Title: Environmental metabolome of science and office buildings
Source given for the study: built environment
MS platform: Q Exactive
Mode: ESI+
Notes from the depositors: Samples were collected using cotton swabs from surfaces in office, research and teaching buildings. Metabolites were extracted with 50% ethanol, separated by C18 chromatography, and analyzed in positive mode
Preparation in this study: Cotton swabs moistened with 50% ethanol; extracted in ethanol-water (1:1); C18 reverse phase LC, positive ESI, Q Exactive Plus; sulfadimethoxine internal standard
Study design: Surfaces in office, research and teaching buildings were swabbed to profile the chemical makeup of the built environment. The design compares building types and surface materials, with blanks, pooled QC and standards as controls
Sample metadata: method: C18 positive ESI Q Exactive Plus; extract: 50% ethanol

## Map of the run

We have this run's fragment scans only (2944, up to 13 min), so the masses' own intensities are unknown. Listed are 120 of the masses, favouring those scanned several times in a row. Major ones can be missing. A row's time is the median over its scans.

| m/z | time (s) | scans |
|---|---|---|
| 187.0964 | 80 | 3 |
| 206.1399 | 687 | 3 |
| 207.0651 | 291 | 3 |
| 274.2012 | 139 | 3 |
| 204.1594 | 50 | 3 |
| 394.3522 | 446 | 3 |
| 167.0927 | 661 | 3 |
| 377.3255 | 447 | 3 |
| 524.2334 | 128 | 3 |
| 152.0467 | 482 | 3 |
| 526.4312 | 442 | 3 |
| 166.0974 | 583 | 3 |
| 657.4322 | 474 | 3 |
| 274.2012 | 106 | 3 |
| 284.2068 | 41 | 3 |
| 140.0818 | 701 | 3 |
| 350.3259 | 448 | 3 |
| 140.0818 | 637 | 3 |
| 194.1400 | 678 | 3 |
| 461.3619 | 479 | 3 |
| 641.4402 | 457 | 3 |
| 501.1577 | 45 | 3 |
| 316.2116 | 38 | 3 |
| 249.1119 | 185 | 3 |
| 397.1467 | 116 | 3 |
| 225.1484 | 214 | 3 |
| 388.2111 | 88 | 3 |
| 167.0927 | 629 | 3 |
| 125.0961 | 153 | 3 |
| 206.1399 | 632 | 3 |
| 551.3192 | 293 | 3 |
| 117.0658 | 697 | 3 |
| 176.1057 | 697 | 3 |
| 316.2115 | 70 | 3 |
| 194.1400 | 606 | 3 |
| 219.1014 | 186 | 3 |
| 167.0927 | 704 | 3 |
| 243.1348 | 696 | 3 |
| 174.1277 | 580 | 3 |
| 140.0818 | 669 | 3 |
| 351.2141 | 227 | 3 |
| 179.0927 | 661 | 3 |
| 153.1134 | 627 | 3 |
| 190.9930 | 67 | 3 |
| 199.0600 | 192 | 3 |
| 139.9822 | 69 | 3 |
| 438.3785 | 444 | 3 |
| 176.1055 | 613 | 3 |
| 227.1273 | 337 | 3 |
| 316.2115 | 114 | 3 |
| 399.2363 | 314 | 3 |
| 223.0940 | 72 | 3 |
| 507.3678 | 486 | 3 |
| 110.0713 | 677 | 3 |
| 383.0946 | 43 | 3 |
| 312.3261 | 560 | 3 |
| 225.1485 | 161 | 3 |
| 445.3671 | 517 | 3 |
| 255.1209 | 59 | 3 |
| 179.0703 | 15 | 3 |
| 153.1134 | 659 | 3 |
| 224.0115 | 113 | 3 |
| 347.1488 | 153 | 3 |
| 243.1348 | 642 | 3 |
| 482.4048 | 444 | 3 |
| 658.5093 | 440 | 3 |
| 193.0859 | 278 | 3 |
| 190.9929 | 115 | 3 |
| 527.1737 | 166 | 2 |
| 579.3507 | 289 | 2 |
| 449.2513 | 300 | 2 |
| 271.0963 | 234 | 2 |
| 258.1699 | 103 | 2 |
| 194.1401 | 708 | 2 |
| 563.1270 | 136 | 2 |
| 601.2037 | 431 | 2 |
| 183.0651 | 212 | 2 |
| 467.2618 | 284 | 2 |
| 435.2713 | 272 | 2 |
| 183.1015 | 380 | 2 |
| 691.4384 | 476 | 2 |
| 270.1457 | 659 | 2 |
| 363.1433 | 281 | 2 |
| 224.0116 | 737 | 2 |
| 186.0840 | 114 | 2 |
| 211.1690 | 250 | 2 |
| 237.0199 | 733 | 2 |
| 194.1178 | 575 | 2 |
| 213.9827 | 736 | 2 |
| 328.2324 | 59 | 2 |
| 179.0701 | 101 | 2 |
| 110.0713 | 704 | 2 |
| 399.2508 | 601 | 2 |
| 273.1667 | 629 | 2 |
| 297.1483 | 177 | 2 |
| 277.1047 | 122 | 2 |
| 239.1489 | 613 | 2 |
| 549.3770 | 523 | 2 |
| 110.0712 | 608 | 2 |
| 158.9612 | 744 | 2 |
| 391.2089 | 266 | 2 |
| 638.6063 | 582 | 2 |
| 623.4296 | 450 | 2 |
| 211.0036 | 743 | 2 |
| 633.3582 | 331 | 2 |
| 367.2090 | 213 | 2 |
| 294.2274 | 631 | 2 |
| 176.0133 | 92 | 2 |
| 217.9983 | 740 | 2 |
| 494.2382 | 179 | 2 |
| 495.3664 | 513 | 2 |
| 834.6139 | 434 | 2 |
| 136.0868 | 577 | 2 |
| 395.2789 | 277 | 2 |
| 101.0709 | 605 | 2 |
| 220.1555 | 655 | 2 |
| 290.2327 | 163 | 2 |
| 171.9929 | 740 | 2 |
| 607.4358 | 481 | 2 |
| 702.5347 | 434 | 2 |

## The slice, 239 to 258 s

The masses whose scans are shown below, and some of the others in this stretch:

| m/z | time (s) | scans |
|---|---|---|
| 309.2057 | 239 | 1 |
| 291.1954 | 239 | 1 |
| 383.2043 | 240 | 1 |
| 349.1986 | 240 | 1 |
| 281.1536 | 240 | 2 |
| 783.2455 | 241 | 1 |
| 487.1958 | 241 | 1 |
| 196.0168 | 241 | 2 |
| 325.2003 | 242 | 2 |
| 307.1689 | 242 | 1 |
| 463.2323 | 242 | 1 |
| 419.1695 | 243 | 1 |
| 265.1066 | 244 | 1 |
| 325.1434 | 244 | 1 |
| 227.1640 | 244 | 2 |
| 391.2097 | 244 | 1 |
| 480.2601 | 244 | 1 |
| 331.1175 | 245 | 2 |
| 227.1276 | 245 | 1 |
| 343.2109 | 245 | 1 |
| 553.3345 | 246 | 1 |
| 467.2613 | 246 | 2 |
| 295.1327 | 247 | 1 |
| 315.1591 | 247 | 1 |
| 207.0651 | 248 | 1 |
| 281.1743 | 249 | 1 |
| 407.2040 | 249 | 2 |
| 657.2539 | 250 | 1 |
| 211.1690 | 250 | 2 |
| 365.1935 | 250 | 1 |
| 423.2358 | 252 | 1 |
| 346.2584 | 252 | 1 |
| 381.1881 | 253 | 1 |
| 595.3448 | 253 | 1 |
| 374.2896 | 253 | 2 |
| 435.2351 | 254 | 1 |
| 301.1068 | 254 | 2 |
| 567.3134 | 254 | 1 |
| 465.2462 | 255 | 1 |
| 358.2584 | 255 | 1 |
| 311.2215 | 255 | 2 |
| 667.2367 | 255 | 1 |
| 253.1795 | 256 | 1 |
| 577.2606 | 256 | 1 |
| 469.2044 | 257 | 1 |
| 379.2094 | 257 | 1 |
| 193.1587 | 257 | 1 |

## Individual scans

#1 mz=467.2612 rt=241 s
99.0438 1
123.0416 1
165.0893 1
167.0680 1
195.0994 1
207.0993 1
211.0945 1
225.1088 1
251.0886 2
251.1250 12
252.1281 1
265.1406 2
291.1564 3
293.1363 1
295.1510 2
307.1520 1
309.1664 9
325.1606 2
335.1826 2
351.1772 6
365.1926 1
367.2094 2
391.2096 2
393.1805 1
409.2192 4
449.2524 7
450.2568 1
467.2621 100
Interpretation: Likely formula C23H40O8 ([M+Na]+, ion C23H40NaO8+). This scan alone may not settle the call.
Fragment ions:
  99.0438 C5H7O2+
  123.0416 C5H8NaO2+
  165.0893 C8H14NaO2+
  167.0680 C7H12NaO3+
  195.0994 C9H16NaO3+
  207.0993 C10H16NaO3+
  211.0945 C9H16NaO4+
  225.1088 C10H18NaO4+
  251.0886 C11H16NaO5+
  251.1250 C12H20NaO4+
  265.1406 C13H22NaO4+
  291.1564 C15H24NaO4+
  293.1363 C14H22NaO5+
  295.1510 C14H24NaO5+
  307.1520 C15H24NaO5+
  309.1664 C15H26NaO5+
  335.1826 C17H28NaO5+
  351.1772 C17H28NaO6+
  365.1926 C18H30NaO6+
  367.2094 C18H32NaO6+
  391.2096 C20H32NaO6+ (loss of C3H8O2)
  409.2192 C20H34NaO7+ (loss of C3H6O)
  467.2621 precursor

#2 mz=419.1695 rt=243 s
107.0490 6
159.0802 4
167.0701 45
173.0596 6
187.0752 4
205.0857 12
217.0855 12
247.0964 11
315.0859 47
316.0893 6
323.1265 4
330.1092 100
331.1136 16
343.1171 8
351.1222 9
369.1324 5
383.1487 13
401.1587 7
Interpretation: [M+H]+ of C22H26O8; probably syringaresinol, COc1cc(C2OCC3C(c4cc(OC)c(O)c(OC)c4)OCC23)cc(OC)c1O or a near isomer.
Structure candidates for C22H26O8 [M+H]+, most likely first:
  syringaresinol, COc1cc(C2OCC3C(c4cc(OC)c(O)c(OC)c4)OCC23)cc(OC)c1O: 34%
  none of these: 66%
Fragment ions:
  107.0490 C7H7O+
  159.0802 C11H11O+
  167.0701 C9H11O3+
  173.0596 C11H9O2+
  187.0752 C12H11O2+
  205.0857 C12H13O3+
  217.0855 C13H13O3+
  247.0964 C14H15O4+
  315.0859 C17H15O6+
  323.1265 C20H19O4+
  330.1092 C18H18O6+•
  343.1171 C19H19O6+ (loss of C3H8O2)
  351.1222 C21H19O5+
  369.1324 C21H21O6+
  383.1487 C22H23O6+ (loss of 2 H2O)
  401.1587 C22H25O7+ (loss of H2O)

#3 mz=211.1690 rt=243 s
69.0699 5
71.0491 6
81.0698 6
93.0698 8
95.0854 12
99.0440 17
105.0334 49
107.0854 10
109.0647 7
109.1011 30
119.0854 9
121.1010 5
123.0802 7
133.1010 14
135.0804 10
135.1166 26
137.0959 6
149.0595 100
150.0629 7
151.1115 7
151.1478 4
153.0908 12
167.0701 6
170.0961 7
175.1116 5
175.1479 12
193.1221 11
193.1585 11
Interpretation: Likely formula C13H22O2 ([M+H]+, ion C13H23O2+).

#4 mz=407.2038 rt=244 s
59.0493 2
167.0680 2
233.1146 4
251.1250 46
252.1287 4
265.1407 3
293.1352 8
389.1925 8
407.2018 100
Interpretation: Tentative composition C20H32NaO7+. This scan alone may not settle the call.
Fragment ions:
  59.0493 C3H7O+
  167.0680 C7H12NaO3+
  233.1146 C12H18NaO3+
  251.1250 C12H20NaO4+
  265.1407 C13H22NaO4+
  293.1352 C14H22NaO5+
  389.1925 C20H30NaO6+ (loss of H2O)
  407.2018 precursor

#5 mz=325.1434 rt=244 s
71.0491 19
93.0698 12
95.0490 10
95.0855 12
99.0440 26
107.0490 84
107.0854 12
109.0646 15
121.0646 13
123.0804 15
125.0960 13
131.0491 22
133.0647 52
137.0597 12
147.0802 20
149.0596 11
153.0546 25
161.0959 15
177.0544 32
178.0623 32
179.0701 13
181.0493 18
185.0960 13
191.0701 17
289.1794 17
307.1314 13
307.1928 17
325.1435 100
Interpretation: Ion formula C20H21O4+; adduct and structure open. This scan alone may not settle the call.
Fragment ions:
  71.0491 C4H7O+
  93.0698 C7H9+
  95.0490 C6H7O+
  95.0855 C7H11+
  99.0440 C5H7O2+
  107.0490 C7H7O+
  107.0854 C8H11+
  109.0646 C7H9O+
  121.0646 C8H9O+
  123.0804 C8H11O+
  131.0491 C9H7O+
  133.0647 C9H9O+
  137.0597 C8H9O2+
  147.0802 C10H11O+
  149.0596 C9H9O2+
  153.0546 C8H9O3+
  161.0959 C11H13O+
  177.0544 C10H9O3+
  178.0623 C10H10O3+•
  179.0701 C10H11O3+
  181.0493 C9H9O4+
  185.0960 C13H13O+
  191.0701 C11H11O3+
  325.1435 precursor

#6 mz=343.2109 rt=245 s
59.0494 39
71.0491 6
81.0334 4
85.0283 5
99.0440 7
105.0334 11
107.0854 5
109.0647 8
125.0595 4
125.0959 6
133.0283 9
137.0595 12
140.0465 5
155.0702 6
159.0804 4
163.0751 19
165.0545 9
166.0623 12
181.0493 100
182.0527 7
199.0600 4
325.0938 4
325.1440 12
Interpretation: Likely metal adduct ion.

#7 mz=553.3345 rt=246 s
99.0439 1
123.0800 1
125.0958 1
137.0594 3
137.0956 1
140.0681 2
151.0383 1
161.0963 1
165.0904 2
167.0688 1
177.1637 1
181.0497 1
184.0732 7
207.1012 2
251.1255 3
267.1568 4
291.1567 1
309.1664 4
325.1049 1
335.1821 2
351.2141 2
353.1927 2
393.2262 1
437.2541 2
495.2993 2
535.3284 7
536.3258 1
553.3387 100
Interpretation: Fragments with one fitting formula: 137.0956 C9H13O+, 123.0800 C8H11O+, 99.0439 C5H7O2+. No confident formula. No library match.

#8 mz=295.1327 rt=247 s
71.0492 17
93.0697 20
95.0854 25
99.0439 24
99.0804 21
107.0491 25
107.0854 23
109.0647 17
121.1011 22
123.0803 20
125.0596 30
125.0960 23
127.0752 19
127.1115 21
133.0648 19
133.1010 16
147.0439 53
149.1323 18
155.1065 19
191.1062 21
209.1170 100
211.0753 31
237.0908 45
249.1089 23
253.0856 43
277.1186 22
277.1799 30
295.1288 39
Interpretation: Ion formula C19H19O3+; adduct and structure open.
Fragment ions:
  71.0492 C4H7O+
  93.0697 C7H9+
  95.0854 C7H11+
  99.0439 C5H7O2+
  99.0804 C6H11O+
  107.0491 C7H7O+
  107.0854 C8H11+
  109.0647 C7H9O+
  123.0803 C8H11O+
  125.0596 C7H9O2+
  127.0752 C7H11O2+
  133.0648 C9H9O+
  133.1010 C10H13+
  147.0439 C9H7O2+
  191.1062 C12H15O2+
  211.0753 C14H11O2+ (loss of C5H8O)
  237.0908 C16H13O2+ (loss of C3H6O)
  253.0856 C16H13O3+ (loss of C3H6)

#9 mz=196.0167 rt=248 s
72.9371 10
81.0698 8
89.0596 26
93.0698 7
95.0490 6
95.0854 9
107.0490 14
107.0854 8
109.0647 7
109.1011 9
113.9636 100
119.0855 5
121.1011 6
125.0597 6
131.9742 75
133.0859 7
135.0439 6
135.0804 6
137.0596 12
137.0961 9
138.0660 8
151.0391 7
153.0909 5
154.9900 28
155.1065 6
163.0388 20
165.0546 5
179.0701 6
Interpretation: Reads as iron adduct ion (FeC6H10N3O+).

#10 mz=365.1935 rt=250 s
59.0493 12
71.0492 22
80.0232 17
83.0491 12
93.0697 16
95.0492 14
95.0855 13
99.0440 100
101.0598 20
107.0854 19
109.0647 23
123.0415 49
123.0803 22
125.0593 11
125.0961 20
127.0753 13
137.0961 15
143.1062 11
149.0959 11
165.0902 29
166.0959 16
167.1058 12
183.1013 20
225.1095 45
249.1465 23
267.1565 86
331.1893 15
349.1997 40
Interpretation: Likely formula C18H30O6 ([M+Na]+, ion C18H30NaO6+). This scan alone may not settle the call.
Fragment ions:
  59.0493 C3H7O+
  71.0492 C4H7O+
  83.0491 C5H7O+
  93.0697 C7H9+
  95.0492 C6H7O+
  95.0855 C7H11+
  99.0440 C5H7O2+
  101.0598 C5H9O2+
  107.0854 C8H11+
  109.0647 C7H9O+
  123.0415 C5H8NaO2+
  123.0803 C8H11O+
  125.0593 C7H9O2+
  127.0753 C7H11O2+
  137.0961 C9H13O+
  143.1062 C8H15O2+
  149.0959 C10H13O+
  165.0902 C10H13O2+
  167.1058 C10H15O2+
  183.1013 C10H15O3+
  225.1095 C10H18NaO4+
  249.1465 C13H22NaO3+
  267.1565 C13H24NaO4+ (loss of C5H6O2)

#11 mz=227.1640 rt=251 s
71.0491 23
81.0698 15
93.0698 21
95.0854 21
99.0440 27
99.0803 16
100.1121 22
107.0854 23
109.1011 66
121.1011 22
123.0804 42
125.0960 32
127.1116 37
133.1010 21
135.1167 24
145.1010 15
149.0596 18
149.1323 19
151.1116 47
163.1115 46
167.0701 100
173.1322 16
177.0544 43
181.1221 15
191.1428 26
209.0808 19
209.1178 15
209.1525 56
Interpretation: Likely formula C13H22O3 ([M+H]+, ion C13H23O3+).
Fragment ions:
  71.0491 C4H7O+
  81.0698 C6H9+
  93.0698 C7H9+
  95.0854 C7H11+
  99.0440 C5H7O2+
  99.0803 C6H11O+
  107.0854 C8H11+
  109.1011 C8H13+
  123.0804 C8H11O+
  127.1116 C8H15O+
  133.1010 C10H13+
  135.1167 C10H15+ (loss of C3H8O3)
  145.1010 C11H13+
  149.1323 C11H17+ (loss of C2H6O3)
  151.1116 C10H15O+ (loss of C3H8O2)
  163.1115 C11H15O+
  173.1322 C13H17+ (loss of 3 H2O)
  181.1221 C11H17O2+ (loss of C2H6O)
  191.1428 C13H19O+ (loss of 2 H2O)
  209.1525 C13H21O2+ (loss of H2O)

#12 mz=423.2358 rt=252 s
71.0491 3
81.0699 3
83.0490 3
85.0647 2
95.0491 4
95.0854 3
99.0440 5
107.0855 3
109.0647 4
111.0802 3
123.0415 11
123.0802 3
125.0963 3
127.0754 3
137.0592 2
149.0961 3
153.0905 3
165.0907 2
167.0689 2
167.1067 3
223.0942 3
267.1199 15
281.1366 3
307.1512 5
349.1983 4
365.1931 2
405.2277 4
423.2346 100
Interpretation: Tentative composition C21H36NaO7+. This scan alone may not settle the call.
Fragment ions:
  71.0491 C4H7O+
  81.0699 C6H9+
  83.0490 C5H7O+
  85.0647 C5H9O+
  95.0491 C6H7O+
  95.0854 C7H11+
  99.0440 C5H7O2+
  107.0855 C8H11+
  109.0647 C7H9O+
  111.0802 C7H11O+
  123.0415 C5H8NaO2+
  123.0802 C8H11O+
  127.0754 C7H11O2+
  137.0592 C8H9O2+
  149.0961 C10H13O+
  153.0905 C9H13O2+
  165.0907 C10H13O2+
  167.1067 C10H15O2+
  223.0942 C10H16NaO4+
  267.1199 C12H20NaO5+
  281.1366 C13H22NaO5+
  307.1512 C15H24NaO5+
  349.1983 C18H30NaO5+ (loss of C3H6O2)
  365.1931 C18H30NaO6+ (loss of C3H6O)
  423.2346 precursor

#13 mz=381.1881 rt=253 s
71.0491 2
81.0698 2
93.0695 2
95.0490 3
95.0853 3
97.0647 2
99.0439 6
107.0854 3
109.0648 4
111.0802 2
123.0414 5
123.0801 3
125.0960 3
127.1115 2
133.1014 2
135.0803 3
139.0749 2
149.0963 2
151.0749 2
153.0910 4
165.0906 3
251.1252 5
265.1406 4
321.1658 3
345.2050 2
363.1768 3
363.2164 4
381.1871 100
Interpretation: Tentative composition C18H30NaO7+.
Fragment ions:
  71.0491 C4H7O+
  81.0698 C6H9+
  93.0695 C7H9+
  95.0490 C6H7O+
  95.0853 C7H11+
  97.0647 C6H9O+
  99.0439 C5H7O2+
  107.0854 C8H11+
  109.0648 C7H9O+
  111.0802 C7H11O+
  123.0414 C5H8NaO2+
  123.0801 C8H11O+
  127.1115 C8H15O+
  133.1014 C10H13+
  135.0803 C9H11O+
  139.0749 C8H11O2+
  149.0963 C10H13O+
  151.0749 C9H11O2+
  153.0910 C9H13O2+
  165.0906 C10H13O2+
  251.1252 C12H20NaO4+
  265.1406 C13H22NaO4+
  363.1768 C18H28NaO6+ (loss of H2O)
  381.1871 precursor

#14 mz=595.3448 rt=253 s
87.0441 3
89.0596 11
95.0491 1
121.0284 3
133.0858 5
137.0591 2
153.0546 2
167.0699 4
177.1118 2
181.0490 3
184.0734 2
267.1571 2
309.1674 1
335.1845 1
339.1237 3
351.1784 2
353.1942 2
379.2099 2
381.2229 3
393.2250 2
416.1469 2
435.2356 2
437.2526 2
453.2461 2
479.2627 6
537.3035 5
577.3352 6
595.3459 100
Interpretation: Mass differences fit H2O to 577.3352. Tentative formulas, best first: C30H52NaO10+, score 0.81. The first would be C30H52O10 as [M+Na]+. Under C30H52NaO10+: fragment formulas: 577.3352 C30H50NaO9+, 537.3035 C27H46NaO9+, 479.2627 C24H40NaO8+, 453.2461 C22H38NaO8+, 437.2526 C24H37O7+, 435.2356 C22H36NaO7+, 393.2250 C20H34NaO6+, 379.2099 C19H32NaO6+, 353.1942 C17H30NaO6+, 351.1784 C17H28NaO6+, 335.1845 C19H27O5+, 309.1674 C15H26NaO5+, 267.1571 C13H24NaO4+, 181.0490 C9H9O4+, 177.1118 C8H17O4+, 167.0699 C9H11O3+, 153.0546 C8H9O3+, 137.0591 C8H9O2+, 133.0858 C6H13O3+, 121.0284 C7H5O2+, 95.0491 C6H7O+, 89.0596 C4H9O2+, 87.0441 C4H7O2+. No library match.

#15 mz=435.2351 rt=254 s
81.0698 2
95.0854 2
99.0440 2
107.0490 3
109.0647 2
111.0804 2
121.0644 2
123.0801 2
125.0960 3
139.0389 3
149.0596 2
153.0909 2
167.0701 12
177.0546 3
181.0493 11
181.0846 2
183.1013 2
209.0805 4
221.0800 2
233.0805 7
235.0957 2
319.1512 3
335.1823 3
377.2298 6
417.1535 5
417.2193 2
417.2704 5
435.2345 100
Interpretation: Tentative composition C22H36NaO7+.
Fragment ions:
  81.0698 C6H9+
  95.0854 C7H11+
  99.0440 C5H7O2+
  107.0490 C7H7O+
  109.0647 C7H9O+
  111.0804 C7H11O+
  121.0644 C8H9O+
  123.0801 C8H11O+
  139.0389 C7H7O3+
  149.0596 C9H9O2+
  153.0909 C9H13O2+
  167.0701 C9H11O3+
  177.0546 C10H9O3+
  181.0493 C9H9O4+
  183.1013 C10H15O3+
  209.0805 C11H13O4+
  221.0800 C12H13O4+
  233.0805 C13H13O4+
  235.0957 C13H15O4+
  319.1512 C16H24NaO5+
  335.1823 C17H28NaO5+
  377.2298 C20H34NaO5+ (loss of C2H2O2)
  435.2345 precursor

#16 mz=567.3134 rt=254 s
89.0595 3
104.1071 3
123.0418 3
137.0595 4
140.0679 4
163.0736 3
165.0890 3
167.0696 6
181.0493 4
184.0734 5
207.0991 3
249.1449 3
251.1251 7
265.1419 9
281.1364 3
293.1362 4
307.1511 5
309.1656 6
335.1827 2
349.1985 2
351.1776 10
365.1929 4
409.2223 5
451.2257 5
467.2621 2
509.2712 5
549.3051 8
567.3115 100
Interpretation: Fragments with one fitting formula: 104.1071 C5H14NO+, 89.0595 C4H9O2+. No confident formula. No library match.

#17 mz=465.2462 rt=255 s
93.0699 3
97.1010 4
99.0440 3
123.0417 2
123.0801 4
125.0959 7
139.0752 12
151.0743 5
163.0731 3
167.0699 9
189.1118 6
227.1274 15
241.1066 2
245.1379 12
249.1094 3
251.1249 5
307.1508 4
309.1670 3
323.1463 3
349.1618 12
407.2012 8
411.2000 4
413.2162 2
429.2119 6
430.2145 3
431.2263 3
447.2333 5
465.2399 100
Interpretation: Fragments with one fitting formula: 123.0801 C8H11O+, 99.0440 C5H7O2+, 97.1010 C7H13+, 93.0699 C7H9+. No confident formula. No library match.

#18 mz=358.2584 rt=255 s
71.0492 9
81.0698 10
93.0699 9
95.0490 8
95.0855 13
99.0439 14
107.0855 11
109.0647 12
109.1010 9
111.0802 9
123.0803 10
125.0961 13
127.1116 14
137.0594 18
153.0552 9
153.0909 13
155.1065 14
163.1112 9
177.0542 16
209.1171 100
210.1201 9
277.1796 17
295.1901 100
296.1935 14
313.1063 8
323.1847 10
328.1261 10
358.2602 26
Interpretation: Likely formula C19H32O5 ([M+NH4]+, ion C19H36NO5+). This scan alone may not settle the call.
Fragment ions:
  71.0492 C4H7O+
  81.0698 C6H9+
  93.0699 C7H9+
  95.0490 C6H7O+
  95.0855 C7H11+
  99.0439 C5H7O2+
  107.0855 C8H11+
  109.0647 C7H9O+
  109.1010 C8H13+
  111.0802 C7H11O+
  123.0803 C8H11O+
  127.1116 C8H15O+
  137.0594 C8H9O2+
  153.0552 C8H9O3+
  153.0909 C9H13O2+
  155.1065 C9H15O2+
  163.1112 C11H15O+
  177.0542 C10H9O3+
  277.1796 C17H25O3+
  295.1901 C17H27O4+
  358.2602 precursor

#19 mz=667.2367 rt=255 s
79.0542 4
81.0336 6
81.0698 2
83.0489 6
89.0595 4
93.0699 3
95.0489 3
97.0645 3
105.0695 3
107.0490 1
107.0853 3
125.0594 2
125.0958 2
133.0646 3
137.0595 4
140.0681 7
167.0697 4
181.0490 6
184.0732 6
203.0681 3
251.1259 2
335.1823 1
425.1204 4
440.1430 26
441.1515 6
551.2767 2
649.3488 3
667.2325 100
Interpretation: [M+Na]+ of C33H40O13; a weak lead is COc1cc(C(O)C(CO)Oc2c(OC)cc(C3OCC4C(c5cc(OC)c(O)c(OC)c5)OCC34)cc2OC)cc(OC)c1O or something close to it. Class: Furanoid lignans. This scan alone may not settle the call.
Structure candidates for C33H40O13 [M+Na]+, most likely first:
  COc1cc(C(O)C(CO)Oc2c(OC)cc(C3OCC4C(c5cc(OC)c(O)c(OC)c5)OCC34)cc2OC)cc(OC)c1O: 26%
  COc1cc(C2OCC3C(c4cc(OC)c(OC(CO)C(O)c5ccc(OC)c(O)c5OC)c(OC)c4)OCC23)cc(OC)c1O: 17%
  none of these: 57%
Fragment ions:
  79.0542 C6H7+
  81.0336 C5H5O+
  81.0698 C6H9+
  83.0489 C5H7O+
  89.0595 C4H9O2+
  93.0699 C7H9+
  95.0489 C6H7O+
  97.0645 C6H9O+
  105.0695 C8H9+
  107.0490 C7H7O+
  107.0853 C8H11+
  125.0594 C7H9O2+
  133.0646 C9H9O+
  137.0595 C8H9O2+
  167.0697 C9H11O3+
  181.0490 C9H9O4+
  203.0681 C10H12NaO3+
  251.1259 C12H20NaO4+
  335.1823 C17H28NaO5+
  425.1204 C21H22NaO8+
  440.1430 C22H25NaO8+•
  441.1515 C22H26NaO8+
  667.2325 precursor

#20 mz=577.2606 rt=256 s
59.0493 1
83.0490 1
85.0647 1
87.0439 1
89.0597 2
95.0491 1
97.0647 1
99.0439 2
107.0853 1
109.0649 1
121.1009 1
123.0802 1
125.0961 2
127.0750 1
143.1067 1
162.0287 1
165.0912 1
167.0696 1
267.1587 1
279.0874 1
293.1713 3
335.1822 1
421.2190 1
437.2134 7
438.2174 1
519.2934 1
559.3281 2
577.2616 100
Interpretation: Fragments with one fitting formula: 165.0912 C10H13O2+, 143.1067 C8H15O2+, 127.0750 C7H11O2+, 123.0802 C8H11O+, 109.0649 C7H9O+, 107.0853 C8H11+, 99.0439 C5H7O2+, 97.0647 C6H9O+, 95.0491 C6H7O+, 89.0597 C4H9O2+, 87.0439 C4H7O2+, 85.0647 C5H9O+, 83.0490 C5H7O+, 59.0493 C3H7O+. Tentative formulas, best first: C28H42NaO11+, score 0.18. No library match.

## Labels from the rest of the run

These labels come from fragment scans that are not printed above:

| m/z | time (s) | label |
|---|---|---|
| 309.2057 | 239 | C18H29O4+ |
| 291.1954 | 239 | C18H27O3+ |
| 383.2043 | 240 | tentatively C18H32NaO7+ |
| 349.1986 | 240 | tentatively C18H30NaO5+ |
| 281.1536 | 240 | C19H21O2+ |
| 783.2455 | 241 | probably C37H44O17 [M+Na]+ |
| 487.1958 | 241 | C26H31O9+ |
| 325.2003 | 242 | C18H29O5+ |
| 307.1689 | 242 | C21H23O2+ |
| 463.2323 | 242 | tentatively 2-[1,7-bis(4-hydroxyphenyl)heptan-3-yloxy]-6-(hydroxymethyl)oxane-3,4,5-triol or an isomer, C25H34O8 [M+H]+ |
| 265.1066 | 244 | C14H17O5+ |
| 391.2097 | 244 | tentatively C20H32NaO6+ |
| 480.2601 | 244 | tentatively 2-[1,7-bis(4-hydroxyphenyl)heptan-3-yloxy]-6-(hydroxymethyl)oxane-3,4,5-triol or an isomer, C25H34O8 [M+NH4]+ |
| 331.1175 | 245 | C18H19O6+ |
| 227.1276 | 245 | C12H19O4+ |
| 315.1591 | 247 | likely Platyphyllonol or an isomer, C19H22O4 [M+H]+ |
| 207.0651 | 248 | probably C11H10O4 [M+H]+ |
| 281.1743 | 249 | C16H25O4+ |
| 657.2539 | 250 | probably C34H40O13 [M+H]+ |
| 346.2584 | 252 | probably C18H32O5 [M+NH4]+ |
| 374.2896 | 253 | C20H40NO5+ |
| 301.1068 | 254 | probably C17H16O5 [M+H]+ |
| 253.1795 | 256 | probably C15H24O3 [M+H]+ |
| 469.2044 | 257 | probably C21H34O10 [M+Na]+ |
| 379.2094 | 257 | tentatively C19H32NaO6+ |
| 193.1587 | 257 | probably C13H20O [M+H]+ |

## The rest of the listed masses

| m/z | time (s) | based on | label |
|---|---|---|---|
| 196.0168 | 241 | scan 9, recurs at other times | probably an iron adduct ion (perhaps background, or a peak's tail) |
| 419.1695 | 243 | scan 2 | likely syringaresinol or an isomer, C22H26O8 [M+H]+ |
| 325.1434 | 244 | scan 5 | probably C20H21O4+ |
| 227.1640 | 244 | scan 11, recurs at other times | probably C13H22O3 [M+H]+ (perhaps background, or a peak's tail) |
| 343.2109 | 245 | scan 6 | probably a metal adduct ion |
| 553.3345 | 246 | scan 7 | not assigned |
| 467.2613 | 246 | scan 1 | probably C23H40O8 [M+Na]+ |
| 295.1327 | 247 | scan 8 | C19H19O3+ |
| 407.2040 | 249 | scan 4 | tentatively C20H32NaO7+ |
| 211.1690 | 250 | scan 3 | probably C13H22O2 [M+H]+ |
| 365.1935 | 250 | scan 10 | probably C18H30O6 [M+Na]+ |
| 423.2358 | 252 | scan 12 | tentatively C21H36NaO7+ |
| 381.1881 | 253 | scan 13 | tentatively C18H30NaO7+ |
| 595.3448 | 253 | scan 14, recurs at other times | not assigned (perhaps background, or a peak's tail) |
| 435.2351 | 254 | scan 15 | tentatively C22H36NaO7+ |
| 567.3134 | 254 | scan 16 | not assigned |
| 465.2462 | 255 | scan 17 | not assigned |
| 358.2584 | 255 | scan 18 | probably C19H32O5 [M+NH4]+ |
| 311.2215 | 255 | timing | probably [M+H-H2O]+ of the molecule that gives 346.2584 (C18H32O5) |
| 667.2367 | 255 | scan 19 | tentatively COc1cc(C(O)C(CO)Oc2c(OC)cc(C3OCC4C(c5cc(OC)c(O)c(OC)c5)OCC34)cc2OC)cc(OC)c1O or an isomer, C33H40O13 [M+Na]+ |
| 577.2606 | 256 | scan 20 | not assigned |

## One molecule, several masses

- At 252 s, 2 masses probably come from one molecule, C18H32O5: 346.2584 [M+NH4]+ and 311.2215 [M+H-H2O]+.